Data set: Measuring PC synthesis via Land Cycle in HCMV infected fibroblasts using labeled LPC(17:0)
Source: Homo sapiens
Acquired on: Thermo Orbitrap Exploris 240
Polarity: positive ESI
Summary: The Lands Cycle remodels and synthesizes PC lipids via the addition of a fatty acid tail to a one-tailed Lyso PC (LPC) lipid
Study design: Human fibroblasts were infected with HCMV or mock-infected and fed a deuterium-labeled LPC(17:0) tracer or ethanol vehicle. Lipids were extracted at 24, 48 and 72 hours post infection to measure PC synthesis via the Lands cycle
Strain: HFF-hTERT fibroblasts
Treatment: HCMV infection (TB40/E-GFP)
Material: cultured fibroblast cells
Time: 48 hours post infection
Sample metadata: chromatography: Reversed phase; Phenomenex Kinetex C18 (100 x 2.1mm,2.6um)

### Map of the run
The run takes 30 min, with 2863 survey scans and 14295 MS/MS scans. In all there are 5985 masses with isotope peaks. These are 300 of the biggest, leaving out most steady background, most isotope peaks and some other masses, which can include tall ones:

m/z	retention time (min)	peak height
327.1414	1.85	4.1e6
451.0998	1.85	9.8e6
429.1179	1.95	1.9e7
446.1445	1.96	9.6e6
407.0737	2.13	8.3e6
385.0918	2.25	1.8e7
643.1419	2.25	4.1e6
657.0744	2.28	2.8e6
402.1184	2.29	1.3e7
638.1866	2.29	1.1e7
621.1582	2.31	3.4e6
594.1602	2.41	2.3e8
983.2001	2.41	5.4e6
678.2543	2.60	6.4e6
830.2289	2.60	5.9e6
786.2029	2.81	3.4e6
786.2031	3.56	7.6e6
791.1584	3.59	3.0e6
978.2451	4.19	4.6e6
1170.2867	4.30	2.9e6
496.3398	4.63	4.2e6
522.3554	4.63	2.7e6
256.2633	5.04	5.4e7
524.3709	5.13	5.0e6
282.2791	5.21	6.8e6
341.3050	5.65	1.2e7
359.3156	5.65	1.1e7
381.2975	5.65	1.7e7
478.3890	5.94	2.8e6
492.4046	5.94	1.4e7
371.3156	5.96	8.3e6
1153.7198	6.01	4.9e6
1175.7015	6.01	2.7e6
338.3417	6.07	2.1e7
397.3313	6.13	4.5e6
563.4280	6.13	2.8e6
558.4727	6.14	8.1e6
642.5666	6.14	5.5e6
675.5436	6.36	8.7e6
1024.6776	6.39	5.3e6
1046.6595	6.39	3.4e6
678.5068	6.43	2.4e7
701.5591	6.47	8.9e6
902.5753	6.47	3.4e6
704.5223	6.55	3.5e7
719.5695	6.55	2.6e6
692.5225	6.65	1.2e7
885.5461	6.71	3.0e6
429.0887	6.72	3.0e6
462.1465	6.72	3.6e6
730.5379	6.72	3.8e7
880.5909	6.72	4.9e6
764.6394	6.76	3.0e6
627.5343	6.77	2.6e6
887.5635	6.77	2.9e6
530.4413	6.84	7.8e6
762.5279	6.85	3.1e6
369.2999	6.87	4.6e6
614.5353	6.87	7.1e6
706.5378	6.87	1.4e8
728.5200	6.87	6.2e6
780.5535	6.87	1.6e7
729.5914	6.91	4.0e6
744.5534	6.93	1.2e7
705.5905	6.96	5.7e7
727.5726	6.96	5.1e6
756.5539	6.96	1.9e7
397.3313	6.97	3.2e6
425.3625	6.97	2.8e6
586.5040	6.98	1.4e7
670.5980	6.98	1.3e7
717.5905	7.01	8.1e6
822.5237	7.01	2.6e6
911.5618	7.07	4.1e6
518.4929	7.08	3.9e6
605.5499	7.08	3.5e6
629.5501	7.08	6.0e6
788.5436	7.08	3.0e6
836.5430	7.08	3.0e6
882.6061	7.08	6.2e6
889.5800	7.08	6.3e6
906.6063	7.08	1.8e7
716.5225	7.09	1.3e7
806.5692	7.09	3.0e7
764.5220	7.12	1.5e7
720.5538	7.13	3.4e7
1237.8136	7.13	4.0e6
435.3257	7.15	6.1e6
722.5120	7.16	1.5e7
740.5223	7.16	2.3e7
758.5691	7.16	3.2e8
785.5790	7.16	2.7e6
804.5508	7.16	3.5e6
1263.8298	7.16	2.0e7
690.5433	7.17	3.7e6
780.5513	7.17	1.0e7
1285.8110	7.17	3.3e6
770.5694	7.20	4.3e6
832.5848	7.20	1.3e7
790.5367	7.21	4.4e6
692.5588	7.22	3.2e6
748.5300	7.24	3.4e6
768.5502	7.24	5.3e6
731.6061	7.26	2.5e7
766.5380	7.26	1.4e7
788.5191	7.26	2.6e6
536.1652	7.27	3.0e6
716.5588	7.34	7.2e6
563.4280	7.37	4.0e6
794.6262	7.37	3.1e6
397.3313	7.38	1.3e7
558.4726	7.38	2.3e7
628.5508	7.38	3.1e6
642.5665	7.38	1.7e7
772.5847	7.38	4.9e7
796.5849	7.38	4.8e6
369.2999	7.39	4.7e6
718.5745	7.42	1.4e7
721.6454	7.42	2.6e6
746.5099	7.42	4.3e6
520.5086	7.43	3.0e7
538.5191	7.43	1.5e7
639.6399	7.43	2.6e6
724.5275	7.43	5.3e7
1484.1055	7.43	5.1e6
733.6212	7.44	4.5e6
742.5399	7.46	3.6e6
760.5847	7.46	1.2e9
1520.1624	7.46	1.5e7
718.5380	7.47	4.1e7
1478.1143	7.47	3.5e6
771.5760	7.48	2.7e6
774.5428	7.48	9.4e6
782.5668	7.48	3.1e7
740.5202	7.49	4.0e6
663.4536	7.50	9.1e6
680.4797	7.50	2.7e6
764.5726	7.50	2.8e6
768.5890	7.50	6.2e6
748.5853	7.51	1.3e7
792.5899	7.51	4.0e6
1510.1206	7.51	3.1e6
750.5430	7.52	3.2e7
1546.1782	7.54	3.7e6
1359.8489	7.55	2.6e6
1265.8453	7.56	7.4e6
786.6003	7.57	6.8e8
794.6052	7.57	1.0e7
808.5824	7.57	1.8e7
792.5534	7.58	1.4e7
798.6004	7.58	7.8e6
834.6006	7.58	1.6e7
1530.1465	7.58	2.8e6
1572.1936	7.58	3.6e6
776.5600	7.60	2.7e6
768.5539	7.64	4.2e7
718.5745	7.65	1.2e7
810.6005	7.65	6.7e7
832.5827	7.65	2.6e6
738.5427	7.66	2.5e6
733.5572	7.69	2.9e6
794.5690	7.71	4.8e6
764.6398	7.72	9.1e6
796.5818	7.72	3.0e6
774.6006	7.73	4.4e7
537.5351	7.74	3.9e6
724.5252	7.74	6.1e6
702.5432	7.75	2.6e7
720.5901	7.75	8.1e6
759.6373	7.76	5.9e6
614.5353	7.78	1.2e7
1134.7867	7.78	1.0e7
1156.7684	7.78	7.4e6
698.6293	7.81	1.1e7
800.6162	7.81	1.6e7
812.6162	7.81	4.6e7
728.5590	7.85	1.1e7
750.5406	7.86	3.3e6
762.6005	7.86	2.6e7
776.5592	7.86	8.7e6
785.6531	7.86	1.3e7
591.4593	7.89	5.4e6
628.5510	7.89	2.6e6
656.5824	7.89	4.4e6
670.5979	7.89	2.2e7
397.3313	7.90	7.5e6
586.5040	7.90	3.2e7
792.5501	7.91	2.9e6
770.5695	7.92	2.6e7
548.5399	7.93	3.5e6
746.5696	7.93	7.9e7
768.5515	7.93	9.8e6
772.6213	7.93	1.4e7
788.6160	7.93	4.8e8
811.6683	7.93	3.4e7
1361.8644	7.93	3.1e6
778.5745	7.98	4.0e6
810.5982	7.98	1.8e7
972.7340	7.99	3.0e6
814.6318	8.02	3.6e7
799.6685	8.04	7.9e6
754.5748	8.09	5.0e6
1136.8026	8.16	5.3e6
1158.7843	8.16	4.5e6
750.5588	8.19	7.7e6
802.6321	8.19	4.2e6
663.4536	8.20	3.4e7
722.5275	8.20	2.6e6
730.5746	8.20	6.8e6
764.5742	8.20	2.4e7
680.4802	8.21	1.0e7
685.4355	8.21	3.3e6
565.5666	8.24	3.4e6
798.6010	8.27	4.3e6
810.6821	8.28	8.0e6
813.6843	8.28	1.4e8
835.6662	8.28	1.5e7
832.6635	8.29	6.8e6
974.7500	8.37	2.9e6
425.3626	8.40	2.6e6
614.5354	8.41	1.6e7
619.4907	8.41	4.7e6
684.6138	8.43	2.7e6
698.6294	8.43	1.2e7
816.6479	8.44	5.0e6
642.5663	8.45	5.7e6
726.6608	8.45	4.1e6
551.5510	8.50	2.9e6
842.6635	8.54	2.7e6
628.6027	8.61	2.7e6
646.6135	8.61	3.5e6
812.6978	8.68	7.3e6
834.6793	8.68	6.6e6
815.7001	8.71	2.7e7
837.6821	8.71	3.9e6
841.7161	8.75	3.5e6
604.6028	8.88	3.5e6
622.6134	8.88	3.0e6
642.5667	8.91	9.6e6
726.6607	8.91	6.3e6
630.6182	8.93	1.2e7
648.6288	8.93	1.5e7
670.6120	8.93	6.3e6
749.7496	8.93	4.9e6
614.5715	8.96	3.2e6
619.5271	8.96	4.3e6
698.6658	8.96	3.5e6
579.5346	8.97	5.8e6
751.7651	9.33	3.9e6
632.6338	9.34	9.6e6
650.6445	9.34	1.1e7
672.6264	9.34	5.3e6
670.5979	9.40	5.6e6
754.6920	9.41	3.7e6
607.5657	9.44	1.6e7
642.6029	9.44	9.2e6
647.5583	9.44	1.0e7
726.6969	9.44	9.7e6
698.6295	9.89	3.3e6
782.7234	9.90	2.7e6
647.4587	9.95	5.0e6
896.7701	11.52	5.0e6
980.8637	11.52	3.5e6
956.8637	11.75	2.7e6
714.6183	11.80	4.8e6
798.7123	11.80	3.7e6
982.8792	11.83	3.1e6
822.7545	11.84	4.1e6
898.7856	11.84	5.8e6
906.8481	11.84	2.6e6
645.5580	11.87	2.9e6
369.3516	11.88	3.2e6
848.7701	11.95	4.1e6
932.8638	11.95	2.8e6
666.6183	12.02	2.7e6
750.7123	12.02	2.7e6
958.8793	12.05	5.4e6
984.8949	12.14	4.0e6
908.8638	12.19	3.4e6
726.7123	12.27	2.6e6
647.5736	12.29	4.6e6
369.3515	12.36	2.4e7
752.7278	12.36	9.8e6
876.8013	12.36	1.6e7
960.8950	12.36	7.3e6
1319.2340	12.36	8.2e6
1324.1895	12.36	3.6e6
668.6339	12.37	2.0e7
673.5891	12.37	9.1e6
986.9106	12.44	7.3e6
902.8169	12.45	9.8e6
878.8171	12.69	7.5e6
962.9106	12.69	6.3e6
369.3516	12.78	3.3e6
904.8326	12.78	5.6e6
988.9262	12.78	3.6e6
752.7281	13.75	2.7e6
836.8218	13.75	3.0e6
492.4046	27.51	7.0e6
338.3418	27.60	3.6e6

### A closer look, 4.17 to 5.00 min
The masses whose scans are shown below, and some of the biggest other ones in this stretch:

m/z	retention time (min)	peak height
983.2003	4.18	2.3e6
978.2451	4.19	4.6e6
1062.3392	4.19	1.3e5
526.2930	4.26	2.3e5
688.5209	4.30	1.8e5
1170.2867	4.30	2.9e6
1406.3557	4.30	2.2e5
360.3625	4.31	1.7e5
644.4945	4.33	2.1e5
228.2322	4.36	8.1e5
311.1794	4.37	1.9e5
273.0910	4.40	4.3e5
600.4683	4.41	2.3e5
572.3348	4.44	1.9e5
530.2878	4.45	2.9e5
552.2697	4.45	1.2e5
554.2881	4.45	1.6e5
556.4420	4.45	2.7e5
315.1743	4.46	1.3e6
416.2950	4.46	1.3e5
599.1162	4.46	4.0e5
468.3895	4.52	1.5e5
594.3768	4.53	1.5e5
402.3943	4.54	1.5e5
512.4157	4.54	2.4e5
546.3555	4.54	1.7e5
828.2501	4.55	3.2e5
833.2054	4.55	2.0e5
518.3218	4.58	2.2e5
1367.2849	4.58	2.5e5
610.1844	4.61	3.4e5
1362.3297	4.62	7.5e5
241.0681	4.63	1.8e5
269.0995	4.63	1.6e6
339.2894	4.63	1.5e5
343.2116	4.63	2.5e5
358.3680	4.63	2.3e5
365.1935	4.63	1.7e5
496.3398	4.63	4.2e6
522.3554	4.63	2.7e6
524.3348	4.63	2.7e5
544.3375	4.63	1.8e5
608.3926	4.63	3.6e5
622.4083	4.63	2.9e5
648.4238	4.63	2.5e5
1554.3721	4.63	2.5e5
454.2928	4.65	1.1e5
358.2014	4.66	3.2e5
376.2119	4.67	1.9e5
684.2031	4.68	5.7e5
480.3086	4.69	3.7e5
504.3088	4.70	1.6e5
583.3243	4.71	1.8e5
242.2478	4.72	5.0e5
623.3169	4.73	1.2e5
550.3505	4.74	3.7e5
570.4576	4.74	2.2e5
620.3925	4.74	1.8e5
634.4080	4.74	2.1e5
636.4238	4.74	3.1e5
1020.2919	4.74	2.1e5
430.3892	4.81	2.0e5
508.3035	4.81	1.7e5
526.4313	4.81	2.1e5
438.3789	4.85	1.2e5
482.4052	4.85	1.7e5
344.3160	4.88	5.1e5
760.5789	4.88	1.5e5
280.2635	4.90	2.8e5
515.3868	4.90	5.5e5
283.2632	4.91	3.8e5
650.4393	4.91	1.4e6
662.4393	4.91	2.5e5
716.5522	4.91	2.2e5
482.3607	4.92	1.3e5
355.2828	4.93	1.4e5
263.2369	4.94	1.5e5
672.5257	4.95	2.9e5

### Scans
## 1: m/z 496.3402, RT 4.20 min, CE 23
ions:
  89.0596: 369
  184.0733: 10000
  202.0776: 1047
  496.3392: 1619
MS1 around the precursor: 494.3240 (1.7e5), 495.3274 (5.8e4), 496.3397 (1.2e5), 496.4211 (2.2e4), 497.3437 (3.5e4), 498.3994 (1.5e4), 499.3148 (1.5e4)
Ion formula C24H51NO7P+; adduct and structure open. Estimated probability 1.00. Class: Glycerophospholipids.
Peaks:
  184.0733 = C5H15NO4P+
  496.3392 = C24H51NO7P+ (precursor)

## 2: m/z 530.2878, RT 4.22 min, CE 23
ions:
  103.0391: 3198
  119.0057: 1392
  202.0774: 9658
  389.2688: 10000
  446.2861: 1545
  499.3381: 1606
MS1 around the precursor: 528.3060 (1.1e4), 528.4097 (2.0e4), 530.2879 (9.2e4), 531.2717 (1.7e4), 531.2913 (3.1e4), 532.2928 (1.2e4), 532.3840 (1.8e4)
C26H45NO8P+; most likely C26H44NO8P as [M+H]+. No structure assigned. Estimated probability 0.90. Class: Glycerophospholipids.
Peaks:
  103.0391 = C4H7O3+
  389.2688 = C24H37O4+ (loss of C2H8NO4P)

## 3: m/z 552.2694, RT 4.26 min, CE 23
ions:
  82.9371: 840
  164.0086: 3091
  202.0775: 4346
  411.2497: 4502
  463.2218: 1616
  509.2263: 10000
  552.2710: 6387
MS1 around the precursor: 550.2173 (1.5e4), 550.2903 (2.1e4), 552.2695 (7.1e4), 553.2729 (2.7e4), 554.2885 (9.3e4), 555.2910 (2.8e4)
Appears at about the same time as scan 2, and the two masses fit one molecule, C26H44NO8P, as [M+H]+ there and [M+Na]+ here. So this ion is probably C26H44NNaO8P+.
Peaks:
  164.0086 = C2H8NNaO4P+
  411.2497 = C24H36NaO4+ (loss of C2H8NO4P)
  463.2218 = C23H37NaO6P+ (loss of C3H7NO2)
  509.2263 = C24H39NaO8P+ (loss of C2H5N)
  552.2710 = C26H44NNaO8P+ (precursor)

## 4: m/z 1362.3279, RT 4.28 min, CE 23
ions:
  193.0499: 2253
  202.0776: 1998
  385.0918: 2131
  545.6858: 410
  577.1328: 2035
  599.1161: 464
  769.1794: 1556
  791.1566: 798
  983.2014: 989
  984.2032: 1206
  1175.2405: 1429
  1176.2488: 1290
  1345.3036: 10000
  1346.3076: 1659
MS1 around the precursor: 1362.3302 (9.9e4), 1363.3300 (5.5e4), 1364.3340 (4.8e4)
[M+NH4]+ of C70H56O28; a weak lead is O=C1OCCOC(=O)c2ccc(cc2)C(=O)OCCOC(=O)c2ccc(cc2)C(=O)OCCOC(=O)c2ccc(cc2)C(=O)OCCOC(=O)c2ccc(cc2)C(=O)OCCOC(=O)c2ccc(cc2)C(=O)OCCOC(=O)c2ccc(cc2)C(=O)OCCOC(=O)c2ccc1cc2 or something close to it. Estimated probability 0.51.
Peaks:
  193.0499 = C10H9O4+
  202.0776 = C16H10+•
  385.0918 = C20H17O8+
  983.2014 = C52H39O20+
  984.2032 = C44H42NO25+
  1345.3036 = C70H57O28+ (loss of NH3)
Chance of each structure for C70H56O28 [M+NH4]+:
  O=C1OCCOC(=O)c2ccc(cc2)C(=O)OCCOC(=O)c2ccc(cc2)C(=O)OCCOC(=O)c2ccc(cc2)C(=O)OCCOC(=O)c2ccc(cc2)C(=O)OCCOC(=O)c2ccc(cc2)C(=O)OCCOC(=O)c2ccc(cc2)C(=O)OCCOC(=O)c2ccc1cc2: 0.17
  something else: 0.83

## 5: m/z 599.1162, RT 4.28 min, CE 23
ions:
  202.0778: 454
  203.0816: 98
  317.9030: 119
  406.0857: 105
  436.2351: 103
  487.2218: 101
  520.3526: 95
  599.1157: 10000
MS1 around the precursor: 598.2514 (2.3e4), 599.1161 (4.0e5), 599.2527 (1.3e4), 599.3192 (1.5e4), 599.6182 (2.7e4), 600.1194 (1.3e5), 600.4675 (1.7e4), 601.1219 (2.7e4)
Tentative composition C30H24NaO12+. This scan alone may not settle the call.

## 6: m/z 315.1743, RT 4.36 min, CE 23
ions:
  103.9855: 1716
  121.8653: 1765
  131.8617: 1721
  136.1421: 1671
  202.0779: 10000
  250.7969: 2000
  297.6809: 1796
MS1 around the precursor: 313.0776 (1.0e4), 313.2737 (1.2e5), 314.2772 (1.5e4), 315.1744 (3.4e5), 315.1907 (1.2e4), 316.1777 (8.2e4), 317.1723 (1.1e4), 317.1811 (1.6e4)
Formula candidates: C23H23O+ 0.32.

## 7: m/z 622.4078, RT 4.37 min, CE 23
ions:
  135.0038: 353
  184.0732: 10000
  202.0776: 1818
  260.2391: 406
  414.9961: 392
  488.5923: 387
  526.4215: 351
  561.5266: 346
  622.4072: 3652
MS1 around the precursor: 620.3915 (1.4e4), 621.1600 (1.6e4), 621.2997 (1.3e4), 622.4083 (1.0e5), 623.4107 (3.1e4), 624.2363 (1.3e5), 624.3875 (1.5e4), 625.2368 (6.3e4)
Probably PC 23:1;O, C31H60NO9P, as [M+H]+. Estimated probability 0.82.
Peaks:
  184.0732 = C5H15NO4P+
  622.4072 = C31H61NO9P+ (precursor)

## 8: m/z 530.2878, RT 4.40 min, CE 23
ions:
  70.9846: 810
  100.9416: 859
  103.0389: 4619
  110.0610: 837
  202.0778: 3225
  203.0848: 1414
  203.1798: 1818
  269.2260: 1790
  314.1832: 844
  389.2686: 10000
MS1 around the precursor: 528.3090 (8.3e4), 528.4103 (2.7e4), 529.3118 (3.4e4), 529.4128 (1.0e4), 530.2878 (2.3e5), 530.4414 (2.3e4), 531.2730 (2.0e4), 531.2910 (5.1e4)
C26H45NO8P+; most likely C26H44NO8P as [M+H]+. No structure assigned. Estimated probability 0.90. Class: Glycerophospholipids.
Peaks:
  103.0389 = C4H7O3+
  203.0848 = C16H11+
  203.1798 = C15H23+
  269.2260 = C20H29+
  389.2686 = C24H37O4+ (loss of C2H8NO4P)

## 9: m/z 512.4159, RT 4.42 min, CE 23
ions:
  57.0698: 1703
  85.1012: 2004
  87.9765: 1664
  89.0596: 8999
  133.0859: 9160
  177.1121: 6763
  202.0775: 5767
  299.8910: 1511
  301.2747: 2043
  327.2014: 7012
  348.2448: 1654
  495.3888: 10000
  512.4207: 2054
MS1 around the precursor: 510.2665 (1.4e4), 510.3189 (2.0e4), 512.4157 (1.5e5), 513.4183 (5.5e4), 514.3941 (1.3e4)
C26H58NO8+; most likely C26H54O8 as [M+NH4]+. No structure assigned. Estimated probability 0.91.
Peaks:
  57.0698 = C4H9+
  85.1012 = C6H13+
  89.0596 = C4H9O2+
  133.0859 = C6H13O3+
  177.1121 = C8H17O4+
  327.2014 = C14H31O8+ (loss of C12H27N)
  495.3888 = C26H55O8+ (loss of NH3)
  512.4207 = C26H58NO8+ (precursor)
Chance of each structure for C26H54O8 [M+NH4]+:
  Dodecylheptaglycol, CCCCCCCCCCCCOCCOCCOCCOCCOCCOCCOCCO: 0.18
  CCCCCCCCCCC(C)OCCOCCOCCOCCOCCOCCOCCO (in silico): 0.07
  CCCCCCCC(CCCC)OCCOCCOCCOCCOCCOCCOCCO: 0.06
  something else: 0.69

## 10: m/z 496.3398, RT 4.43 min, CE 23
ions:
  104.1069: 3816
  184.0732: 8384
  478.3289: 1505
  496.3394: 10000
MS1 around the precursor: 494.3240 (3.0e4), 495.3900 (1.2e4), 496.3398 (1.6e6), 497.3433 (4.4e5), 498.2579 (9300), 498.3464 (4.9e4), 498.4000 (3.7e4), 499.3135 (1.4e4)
Fragments are those of a lysophosphatidylcholine. Mass fits LPC 16:0, C24H50NO7P, as [M+H]+.
Peaks:
  104.1069 = C5H14NO+
  184.0732 = C5H15NO4P+
  478.3289 = C24H49NO6P+ (loss of H2O)
  496.3394 = C24H51NO7P+ (precursor)

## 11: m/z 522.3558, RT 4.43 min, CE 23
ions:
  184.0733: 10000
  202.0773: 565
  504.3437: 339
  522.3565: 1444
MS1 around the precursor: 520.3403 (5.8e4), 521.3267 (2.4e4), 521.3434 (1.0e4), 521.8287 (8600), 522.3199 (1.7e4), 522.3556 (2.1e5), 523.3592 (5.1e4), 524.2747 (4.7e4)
Ion formula C26H53NO7P+; adduct and structure open. Estimated probability 1.00. Class: Glycerophospholipids.
Peaks:
  184.0733 = C5H15NO4P+
  522.3565 = C26H53NO7P+ (precursor)

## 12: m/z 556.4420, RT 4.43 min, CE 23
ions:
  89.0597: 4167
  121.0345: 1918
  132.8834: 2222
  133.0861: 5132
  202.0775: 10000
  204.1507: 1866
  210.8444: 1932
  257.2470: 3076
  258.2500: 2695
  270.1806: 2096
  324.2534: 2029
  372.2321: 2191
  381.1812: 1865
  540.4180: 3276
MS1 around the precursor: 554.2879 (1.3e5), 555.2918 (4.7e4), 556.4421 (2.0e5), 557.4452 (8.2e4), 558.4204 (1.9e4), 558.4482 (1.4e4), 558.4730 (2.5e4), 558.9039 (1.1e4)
Tentative composition C28H62NO9+.

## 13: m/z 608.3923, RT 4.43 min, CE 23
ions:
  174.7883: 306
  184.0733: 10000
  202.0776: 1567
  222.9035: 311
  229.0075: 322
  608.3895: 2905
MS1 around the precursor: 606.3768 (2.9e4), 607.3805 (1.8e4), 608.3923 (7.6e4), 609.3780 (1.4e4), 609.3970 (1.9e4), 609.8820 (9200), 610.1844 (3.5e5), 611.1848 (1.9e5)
Probably PC 22:1;O, C30H59NO9P, as [M]+. Estimated probability 0.74.
Peaks:
  184.0733 = C5H15NO4P+
  608.3895 = C30H59NO9P+ (precursor)

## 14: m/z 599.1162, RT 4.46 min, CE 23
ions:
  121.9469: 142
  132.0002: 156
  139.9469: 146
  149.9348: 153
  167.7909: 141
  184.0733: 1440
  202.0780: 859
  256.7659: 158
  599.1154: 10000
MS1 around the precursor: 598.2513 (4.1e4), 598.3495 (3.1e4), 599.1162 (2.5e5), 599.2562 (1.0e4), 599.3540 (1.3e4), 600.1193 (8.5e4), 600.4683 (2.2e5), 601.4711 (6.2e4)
Ion C25H25BrFN8O4+; neutral C25H24BrFN8O4, RDBE 17; structure open.
Peaks:
  149.9348 = C3H2BrFN+
  202.0780 = C11H9FN3+
  599.1154 = C25H25BrFN8O4+ (precursor)

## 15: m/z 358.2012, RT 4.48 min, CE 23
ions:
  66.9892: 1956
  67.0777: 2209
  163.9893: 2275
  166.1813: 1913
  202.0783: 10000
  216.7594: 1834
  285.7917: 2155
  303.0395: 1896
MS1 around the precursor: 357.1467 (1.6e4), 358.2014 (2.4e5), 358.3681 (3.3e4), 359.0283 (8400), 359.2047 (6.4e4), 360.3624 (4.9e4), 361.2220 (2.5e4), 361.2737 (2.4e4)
Tentative composition C21H28NO4+. This scan alone may not settle the call.

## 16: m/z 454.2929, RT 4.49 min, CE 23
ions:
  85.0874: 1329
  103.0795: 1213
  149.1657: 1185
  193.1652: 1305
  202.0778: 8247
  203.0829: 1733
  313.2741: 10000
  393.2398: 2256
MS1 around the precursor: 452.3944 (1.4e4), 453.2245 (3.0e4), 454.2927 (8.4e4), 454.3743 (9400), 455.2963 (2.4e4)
[M+H]+ of LPE 16:0, C21H44NO7P (rule-based lipid annotation). The spectrum gives chain length, not branching or attachment site.
Peaks:
  313.2741 = C19H37O3+ (loss of C2H8NO4P)
  393.2398 = C19H38O6P+ (loss of C2H7NO)

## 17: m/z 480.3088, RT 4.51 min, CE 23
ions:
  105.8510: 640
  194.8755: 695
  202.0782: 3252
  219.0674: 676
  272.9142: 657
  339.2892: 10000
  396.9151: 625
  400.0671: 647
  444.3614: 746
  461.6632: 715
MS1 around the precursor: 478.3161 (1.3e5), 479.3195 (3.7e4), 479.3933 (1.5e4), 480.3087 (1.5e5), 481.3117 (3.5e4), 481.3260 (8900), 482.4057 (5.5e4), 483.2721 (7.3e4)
LPE 18:1, C23H46NO7P, [M+H]+; lysophosphatidylethanolamine by its class-specific fragments. Double-bond position and branching are not determined.
Peaks:
  339.2892 = C21H39O3+ (loss of C2H8NO4P)

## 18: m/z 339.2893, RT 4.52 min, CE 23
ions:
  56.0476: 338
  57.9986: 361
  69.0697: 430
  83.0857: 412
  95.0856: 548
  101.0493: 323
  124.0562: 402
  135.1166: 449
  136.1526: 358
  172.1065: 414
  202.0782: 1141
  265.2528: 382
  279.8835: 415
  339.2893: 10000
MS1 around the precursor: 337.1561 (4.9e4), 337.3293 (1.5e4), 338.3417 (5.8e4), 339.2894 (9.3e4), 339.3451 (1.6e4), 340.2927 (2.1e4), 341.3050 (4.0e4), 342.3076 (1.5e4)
Tentative composition C21H39O3+. Possibly formed in the source.

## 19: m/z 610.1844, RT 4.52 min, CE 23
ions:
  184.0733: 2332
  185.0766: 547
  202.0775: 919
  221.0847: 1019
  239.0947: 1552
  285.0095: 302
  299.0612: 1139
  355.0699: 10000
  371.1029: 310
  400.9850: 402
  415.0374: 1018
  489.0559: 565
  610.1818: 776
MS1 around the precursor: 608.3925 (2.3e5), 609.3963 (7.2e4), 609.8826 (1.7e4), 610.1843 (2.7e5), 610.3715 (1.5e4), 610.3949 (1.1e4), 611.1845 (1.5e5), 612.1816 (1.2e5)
Likely siloxane background ion. Estimated probability 0.95.

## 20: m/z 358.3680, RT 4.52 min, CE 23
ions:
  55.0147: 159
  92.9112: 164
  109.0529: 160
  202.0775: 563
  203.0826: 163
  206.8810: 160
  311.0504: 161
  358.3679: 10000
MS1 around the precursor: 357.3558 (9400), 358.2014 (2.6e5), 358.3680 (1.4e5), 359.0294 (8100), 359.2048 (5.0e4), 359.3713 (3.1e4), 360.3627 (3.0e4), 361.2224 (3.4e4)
Tentative composition C22H48NO2+. This scan alone may not settle the call. The spectrum may be mixed.

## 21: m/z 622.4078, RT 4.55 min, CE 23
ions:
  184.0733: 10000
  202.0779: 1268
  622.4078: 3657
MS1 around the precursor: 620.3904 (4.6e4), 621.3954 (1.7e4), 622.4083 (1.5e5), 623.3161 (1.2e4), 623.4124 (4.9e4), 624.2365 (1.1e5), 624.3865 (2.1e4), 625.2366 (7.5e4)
Probably PC 23:1;O, C31H60NO9P, as [M+H]+. Estimated probability 0.82.
Peaks:
  184.0733 = C5H15NO4P+
  622.4078 = C31H61NO9P+ (precursor)

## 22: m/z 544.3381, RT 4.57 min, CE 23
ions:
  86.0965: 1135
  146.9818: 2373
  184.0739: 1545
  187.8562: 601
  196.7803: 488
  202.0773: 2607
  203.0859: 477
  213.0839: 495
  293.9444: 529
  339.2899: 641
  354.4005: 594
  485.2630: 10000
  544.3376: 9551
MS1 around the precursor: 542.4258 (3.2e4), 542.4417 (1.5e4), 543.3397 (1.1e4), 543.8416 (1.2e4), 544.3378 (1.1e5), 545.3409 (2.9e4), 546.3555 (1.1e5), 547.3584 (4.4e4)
Ion formula C28H51NO7P+; adduct and structure open. This scan alone may not settle the call.

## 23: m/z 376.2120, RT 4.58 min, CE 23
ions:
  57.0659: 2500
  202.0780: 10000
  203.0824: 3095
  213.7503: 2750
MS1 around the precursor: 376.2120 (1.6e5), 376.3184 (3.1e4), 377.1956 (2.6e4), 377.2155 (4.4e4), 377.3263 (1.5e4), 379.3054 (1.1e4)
Tentative composition C21H30NO5+. This scan alone may not settle the call. Estimated probability 0.80.
Peaks:
  202.0780 = C16H10+•

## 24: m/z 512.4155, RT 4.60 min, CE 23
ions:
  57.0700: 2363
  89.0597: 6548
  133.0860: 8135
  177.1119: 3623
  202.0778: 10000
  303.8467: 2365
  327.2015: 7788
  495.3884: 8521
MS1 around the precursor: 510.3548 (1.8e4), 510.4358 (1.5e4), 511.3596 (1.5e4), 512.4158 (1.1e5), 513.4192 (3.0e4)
C26H58NO8+; most likely C26H54O8 as [M+NH4]+. No structure assigned. Estimated probability 0.92. Class: Organooxygen compounds.
Peaks:
  57.0700 = C4H9+
  89.0597 = C4H9O2+
  133.0860 = C6H13O3+
  177.1119 = C8H17O4+
  327.2015 = C14H31O8+ (loss of C12H27N)
  495.3884 = C26H55O8+ (loss of NH3)
Chance of each structure for C26H54O8 [M+NH4]+:
  Dodecylheptaglycol, CCCCCCCCCCCCOCCOCCOCCOCCOCCOCCOCCO: 0.18
  CCCCCCCCCCC(C)OCCOCCOCCOCCOCCOCCOCCO (in silico): 0.07
  CCCCCCCC(CCCC)OCCOCCOCCOCCOCCOCCOCCO: 0.06
  something else: 0.69

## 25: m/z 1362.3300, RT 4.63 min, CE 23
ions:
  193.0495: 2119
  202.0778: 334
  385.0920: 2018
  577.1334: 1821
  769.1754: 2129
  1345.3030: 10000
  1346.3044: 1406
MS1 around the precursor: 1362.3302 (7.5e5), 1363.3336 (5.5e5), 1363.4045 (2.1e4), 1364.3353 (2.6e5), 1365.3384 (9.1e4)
[M+NH4]+ of C70H56O28; a weak lead is O=C1OCCOC(=O)c2ccc(cc2)C(=O)OCCOC(=O)c2ccc(cc2)C(=O)OCCOC(=O)c2ccc(cc2)C(=O)OCCOC(=O)c2ccc(cc2)C(=O)OCCOC(=O)c2ccc(cc2)C(=O)OCCOC(=O)c2ccc(cc2)C(=O)OCCOC(=O)c2ccc1cc2 or something close to it. Estimated probability 0.51.
Peaks:
  193.0495 = C10H9O4+
  385.0920 = C20H17O8+
  1345.3030 = C70H57O28+ (loss of NH3)
Chance of each structure for C70H56O28 [M+NH4]+:
  O=C1OCCOC(=O)c2ccc(cc2)C(=O)OCCOC(=O)c2ccc(cc2)C(=O)OCCOC(=O)c2ccc(cc2)C(=O)OCCOC(=O)c2ccc(cc2)C(=O)OCCOC(=O)c2ccc(cc2)C(=O)OCCOC(=O)c2ccc(cc2)C(=O)OCCOC(=O)c2ccc1cc2: 0.18
  something else: 0.82

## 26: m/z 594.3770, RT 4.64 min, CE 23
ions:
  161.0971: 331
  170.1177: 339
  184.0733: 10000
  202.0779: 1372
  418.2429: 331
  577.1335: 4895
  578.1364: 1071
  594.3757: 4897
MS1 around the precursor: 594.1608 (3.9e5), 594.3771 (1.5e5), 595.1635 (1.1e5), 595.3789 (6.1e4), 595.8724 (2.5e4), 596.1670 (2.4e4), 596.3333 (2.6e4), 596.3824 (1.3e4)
Tentatively the lipid PC 21:1;O (C29H56NO9P, [M+H]+). Estimated probability 0.63. The spectrum may be mixed.
Peaks:
  184.0733 = C5H15NO4P+
  594.3757 = C29H57NO9P+ (precursor)

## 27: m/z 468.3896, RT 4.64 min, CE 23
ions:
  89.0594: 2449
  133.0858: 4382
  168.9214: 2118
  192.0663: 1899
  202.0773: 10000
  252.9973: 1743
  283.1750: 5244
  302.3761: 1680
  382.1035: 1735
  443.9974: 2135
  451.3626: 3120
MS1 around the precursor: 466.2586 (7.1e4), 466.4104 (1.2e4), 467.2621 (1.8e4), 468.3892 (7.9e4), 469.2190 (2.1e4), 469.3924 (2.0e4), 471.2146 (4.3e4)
C24H54NO7+; most likely C24H50O7 as [M+NH4]+. No structure assigned.

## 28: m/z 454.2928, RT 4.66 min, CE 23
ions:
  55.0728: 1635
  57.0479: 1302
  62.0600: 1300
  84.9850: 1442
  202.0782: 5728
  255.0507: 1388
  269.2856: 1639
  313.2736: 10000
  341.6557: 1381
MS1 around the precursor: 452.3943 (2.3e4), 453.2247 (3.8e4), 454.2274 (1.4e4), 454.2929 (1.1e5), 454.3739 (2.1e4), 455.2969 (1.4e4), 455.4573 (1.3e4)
[M+H]+ of LPE 16:0, C21H44NO7P (rule-based lipid annotation).
Peaks:
  62.0600 = C2H8NO+
  313.2736 = C19H37O3+ (loss of C2H8NO4P)

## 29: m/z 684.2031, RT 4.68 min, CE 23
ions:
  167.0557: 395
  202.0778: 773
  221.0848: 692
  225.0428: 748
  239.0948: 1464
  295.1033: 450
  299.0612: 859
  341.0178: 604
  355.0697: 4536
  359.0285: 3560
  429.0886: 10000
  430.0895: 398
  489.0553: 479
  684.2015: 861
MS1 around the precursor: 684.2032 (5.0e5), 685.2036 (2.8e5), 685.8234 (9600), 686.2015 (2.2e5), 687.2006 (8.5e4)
Likely siloxane background ion. Estimated probability 0.95.

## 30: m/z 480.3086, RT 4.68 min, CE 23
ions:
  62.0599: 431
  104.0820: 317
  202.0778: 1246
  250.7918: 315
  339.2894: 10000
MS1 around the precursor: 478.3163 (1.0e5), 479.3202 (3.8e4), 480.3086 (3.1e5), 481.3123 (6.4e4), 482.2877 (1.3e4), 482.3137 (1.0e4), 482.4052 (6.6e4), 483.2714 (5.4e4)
Fragments are those of a lysophosphatidylethanolamine. Mass fits LPE 18:1, C23H46NO7P, as [M+H]+.
Peaks:
  62.0599 = C2H8NO+
  339.2894 = C21H39O3+ (loss of C2H8NO4P)

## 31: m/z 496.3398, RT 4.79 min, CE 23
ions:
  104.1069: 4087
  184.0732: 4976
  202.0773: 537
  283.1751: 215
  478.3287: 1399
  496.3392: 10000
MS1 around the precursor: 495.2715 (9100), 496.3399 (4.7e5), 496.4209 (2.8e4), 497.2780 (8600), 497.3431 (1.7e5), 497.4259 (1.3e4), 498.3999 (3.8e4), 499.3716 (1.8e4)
lysophosphatidylcholine; LPC 16:0; C24H50NO7P; [M+H]+.
Peaks:
  104.1069 = C5H14NO+
  184.0732 = C5H15NO4P+
  478.3287 = C24H49NO6P+ (loss of H2O)
  496.3392 = C24H51NO7P+ (precursor)

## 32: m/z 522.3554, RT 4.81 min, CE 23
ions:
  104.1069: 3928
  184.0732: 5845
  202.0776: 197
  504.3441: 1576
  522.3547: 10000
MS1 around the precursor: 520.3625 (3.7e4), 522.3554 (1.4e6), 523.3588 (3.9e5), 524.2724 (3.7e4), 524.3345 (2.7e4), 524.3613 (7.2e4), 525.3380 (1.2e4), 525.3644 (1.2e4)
lysophosphatidylcholine; LPC 18:1; C26H52NO7P; [M+H]+.
Peaks:
  104.1069 = C5H14NO+
  184.0732 = C5H15NO4P+
  504.3441 = C26H51NO6P+ (loss of H2O)
  522.3547 = C26H53NO7P+ (precursor)

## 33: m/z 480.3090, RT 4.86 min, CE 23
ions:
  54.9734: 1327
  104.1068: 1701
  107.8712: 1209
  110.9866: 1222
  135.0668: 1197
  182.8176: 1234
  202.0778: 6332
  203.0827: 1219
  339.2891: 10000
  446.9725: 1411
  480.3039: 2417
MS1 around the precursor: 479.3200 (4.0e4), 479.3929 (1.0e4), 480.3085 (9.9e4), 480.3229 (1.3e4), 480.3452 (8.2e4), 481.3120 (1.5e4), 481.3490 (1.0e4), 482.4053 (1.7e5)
lysophosphatidylethanolamine; LPE 18:1; C23H46NO7P; [M+H]+. Double-bond position and branching are not determined.
Peaks:
  339.2891 = C21H39O3+ (loss of C2H8NO4P)
  480.3039 = C23H47NO7P+ (precursor)

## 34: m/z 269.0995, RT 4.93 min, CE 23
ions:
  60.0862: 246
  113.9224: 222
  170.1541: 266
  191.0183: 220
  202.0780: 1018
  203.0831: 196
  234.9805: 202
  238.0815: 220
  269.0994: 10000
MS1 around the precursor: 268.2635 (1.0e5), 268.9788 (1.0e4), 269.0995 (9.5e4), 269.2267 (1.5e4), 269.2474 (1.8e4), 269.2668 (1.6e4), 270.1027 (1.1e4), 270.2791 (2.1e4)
Formula candidates: C17H17OS+ 0.27.

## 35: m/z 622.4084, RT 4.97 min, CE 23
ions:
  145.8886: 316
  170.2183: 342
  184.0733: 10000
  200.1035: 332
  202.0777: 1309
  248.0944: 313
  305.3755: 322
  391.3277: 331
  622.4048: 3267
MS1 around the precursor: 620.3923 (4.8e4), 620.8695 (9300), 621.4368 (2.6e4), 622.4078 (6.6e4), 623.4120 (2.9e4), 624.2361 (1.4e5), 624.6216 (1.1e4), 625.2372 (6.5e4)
Probably PC 23:1;O, C31H60NO9P, as [M+H]+. Estimated probability 0.79.
Peaks:
  184.0733 = C5H15NO4P+
  622.4048 = C31H61NO9P+ (precursor)

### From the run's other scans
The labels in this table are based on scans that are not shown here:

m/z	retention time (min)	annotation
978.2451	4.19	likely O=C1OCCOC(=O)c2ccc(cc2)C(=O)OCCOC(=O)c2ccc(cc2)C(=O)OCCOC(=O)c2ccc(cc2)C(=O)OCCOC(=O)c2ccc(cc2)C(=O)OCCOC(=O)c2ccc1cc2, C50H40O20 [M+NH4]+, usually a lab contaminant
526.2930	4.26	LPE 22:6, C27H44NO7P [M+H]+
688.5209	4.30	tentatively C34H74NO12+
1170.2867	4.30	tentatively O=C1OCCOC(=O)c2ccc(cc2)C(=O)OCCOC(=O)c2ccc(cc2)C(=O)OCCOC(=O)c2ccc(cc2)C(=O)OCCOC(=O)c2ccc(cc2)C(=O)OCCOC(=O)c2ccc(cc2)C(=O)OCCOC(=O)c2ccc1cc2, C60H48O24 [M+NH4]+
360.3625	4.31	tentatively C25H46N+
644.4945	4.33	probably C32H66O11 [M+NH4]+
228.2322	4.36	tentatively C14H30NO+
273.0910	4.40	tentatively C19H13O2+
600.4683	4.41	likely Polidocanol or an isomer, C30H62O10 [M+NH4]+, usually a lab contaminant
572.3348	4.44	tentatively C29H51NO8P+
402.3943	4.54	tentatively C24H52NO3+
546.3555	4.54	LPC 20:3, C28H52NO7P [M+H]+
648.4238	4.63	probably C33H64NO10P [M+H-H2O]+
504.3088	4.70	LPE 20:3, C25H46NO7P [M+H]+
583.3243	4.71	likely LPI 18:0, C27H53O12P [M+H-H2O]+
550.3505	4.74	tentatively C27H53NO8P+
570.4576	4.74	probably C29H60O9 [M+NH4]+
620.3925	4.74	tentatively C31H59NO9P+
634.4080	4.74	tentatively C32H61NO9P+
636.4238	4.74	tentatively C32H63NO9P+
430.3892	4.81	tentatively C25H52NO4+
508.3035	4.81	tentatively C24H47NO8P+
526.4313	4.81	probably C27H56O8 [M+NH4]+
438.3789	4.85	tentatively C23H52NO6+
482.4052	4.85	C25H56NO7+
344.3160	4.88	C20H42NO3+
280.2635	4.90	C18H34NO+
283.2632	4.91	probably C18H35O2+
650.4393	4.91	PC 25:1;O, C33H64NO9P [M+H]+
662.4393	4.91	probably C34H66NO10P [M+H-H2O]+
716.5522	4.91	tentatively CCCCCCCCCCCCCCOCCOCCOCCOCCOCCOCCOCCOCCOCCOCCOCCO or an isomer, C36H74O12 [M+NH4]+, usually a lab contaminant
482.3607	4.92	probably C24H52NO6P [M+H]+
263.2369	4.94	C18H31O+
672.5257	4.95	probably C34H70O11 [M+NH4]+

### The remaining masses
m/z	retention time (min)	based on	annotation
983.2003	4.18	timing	probably [M+Na]+ of the molecule that gives 978.2451 (C50H40O20), usually a lab contaminant
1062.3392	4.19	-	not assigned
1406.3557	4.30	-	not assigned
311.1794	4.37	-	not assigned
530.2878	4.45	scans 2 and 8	probably C26H44NO8P [M+H]+
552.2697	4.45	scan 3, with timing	probably [M+Na]+ of the molecule that gives 530.2878 (C26H44NO8P)
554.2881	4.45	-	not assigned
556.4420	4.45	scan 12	tentatively C28H62NO9+
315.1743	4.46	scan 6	not assigned
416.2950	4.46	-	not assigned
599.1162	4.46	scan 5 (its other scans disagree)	tentatively C30H24NaO12+
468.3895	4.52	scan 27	probably C24H50O7 [M+NH4]+
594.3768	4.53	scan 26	tentatively PC 21:1;O, C29H56NO9P [M+H]+ (the spectrum may be mixed)
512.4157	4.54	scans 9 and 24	probably C26H54O8 [M+NH4]+
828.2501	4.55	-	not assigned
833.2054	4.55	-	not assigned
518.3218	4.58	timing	probably [M+Na]+ of the molecule that gives 496.3398 (LPC 16:0)
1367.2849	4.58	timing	probably [M+Na]+ of the molecule that gives 1362.3297 (C70H56O28)
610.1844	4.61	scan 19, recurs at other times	probably a siloxane background ion (perhaps background, or a peak's tail)
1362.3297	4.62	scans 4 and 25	tentatively O=C1OCCOC(=O)c2ccc(cc2)C(=O)OCCOC(=O)c2ccc(cc2)C(=O)OCCOC(=O)c2ccc(cc2)C(=O)OCCOC(=O)c2ccc(cc2)C(=O)OCCOC(=O)c2ccc(cc2)C(=O)OCCOC(=O)c2ccc(cc2)C(=O)OCCOC(=O)c2ccc1cc2 or an isomer, C70H56O28 [M+NH4]+
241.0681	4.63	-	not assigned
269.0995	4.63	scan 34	not assigned
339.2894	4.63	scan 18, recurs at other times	tentatively C21H39O3+ (perhaps background, or a peak's tail)
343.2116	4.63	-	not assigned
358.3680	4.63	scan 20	tentatively C22H48NO2+ (the spectrum may be mixed)
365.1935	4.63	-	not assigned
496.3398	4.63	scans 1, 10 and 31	LPC 16:0, C24H50NO7P [M+H]+
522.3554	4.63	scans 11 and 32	LPC 18:1, C26H52NO7P [M+H]+
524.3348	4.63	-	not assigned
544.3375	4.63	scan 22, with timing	probably C28H51NO7P+, though it may just be [M+Na]+ of the molecule that gives 522.3554 (LPC 18:1)
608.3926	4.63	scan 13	likely PC 22:1;O, C30H59NO9P [M]+
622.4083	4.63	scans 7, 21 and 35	likely PC 23:1;O, C31H60NO9P [M+H]+
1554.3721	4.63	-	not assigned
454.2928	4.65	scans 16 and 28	LPE 16:0, C21H44NO7P [M+H]+
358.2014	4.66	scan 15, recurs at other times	tentatively C21H28NO4+ (perhaps background, or a peak's tail)
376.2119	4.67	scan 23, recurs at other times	tentatively C21H30NO5+ (perhaps background, or a peak's tail)
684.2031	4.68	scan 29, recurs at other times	probably a siloxane background ion (perhaps background, or a peak's tail)
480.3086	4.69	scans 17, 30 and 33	LPE 18:1, C23H46NO7P [M+H]+
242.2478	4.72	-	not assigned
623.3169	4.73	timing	probably [M+Na]+ of the molecule that gives 583.3243 (likely LPI 18:0)
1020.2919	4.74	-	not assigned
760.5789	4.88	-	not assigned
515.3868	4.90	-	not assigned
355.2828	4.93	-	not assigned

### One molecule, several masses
- At 4.19 min, 2 masses probably come from one molecule, likely O=C1OCCOC(=O)c2ccc(cc2)C(=O)OCCOC(=O)c2ccc(cc2)C(=O)OCCOC(=O)c2ccc(cc2)C(=O)OCCOC(=O)c2ccc(cc2)C(=O)OCCOC(=O)c2ccc1cc2 (C50H40O20), usually a lab contaminant: 978.2451 [M+NH4]+ and 983.2003 [M+Na]+.
- At 4.45 min, 2 masses probably come from one molecule, C26H44NO8P: 530.2878 [M+H]+ and 552.2697 [M+Na]+.
- At 4.62 min, 2 masses probably come from one molecule, tentatively O=C1OCCOC(=O)c2ccc(cc2)C(=O)OCCOC(=O)c2ccc(cc2)C(=O)OCCOC(=O)c2ccc(cc2)C(=O)OCCOC(=O)c2ccc(cc2)C(=O)OCCOC(=O)c2ccc(cc2)C(=O)OCCOC(=O)c2ccc(cc2)C(=O)OCCOC(=O)c2ccc1cc2 or an isomer (C70H56O28): 1362.3297 [M+NH4]+ and 1367.2849 [M+Na]+.
- At 4.63 min, 2 masses probably come from one molecule, LPC 16:0 (C24H50NO7P): 496.3398 [M+H]+ and 518.3218 [M+Na]+.
- At 4.71 min, 2 masses probably come from one molecule, likely LPI 18:0 (C27H53O12P): 583.3243 [M+H-H2O]+ and 623.3169 [M+Na]+.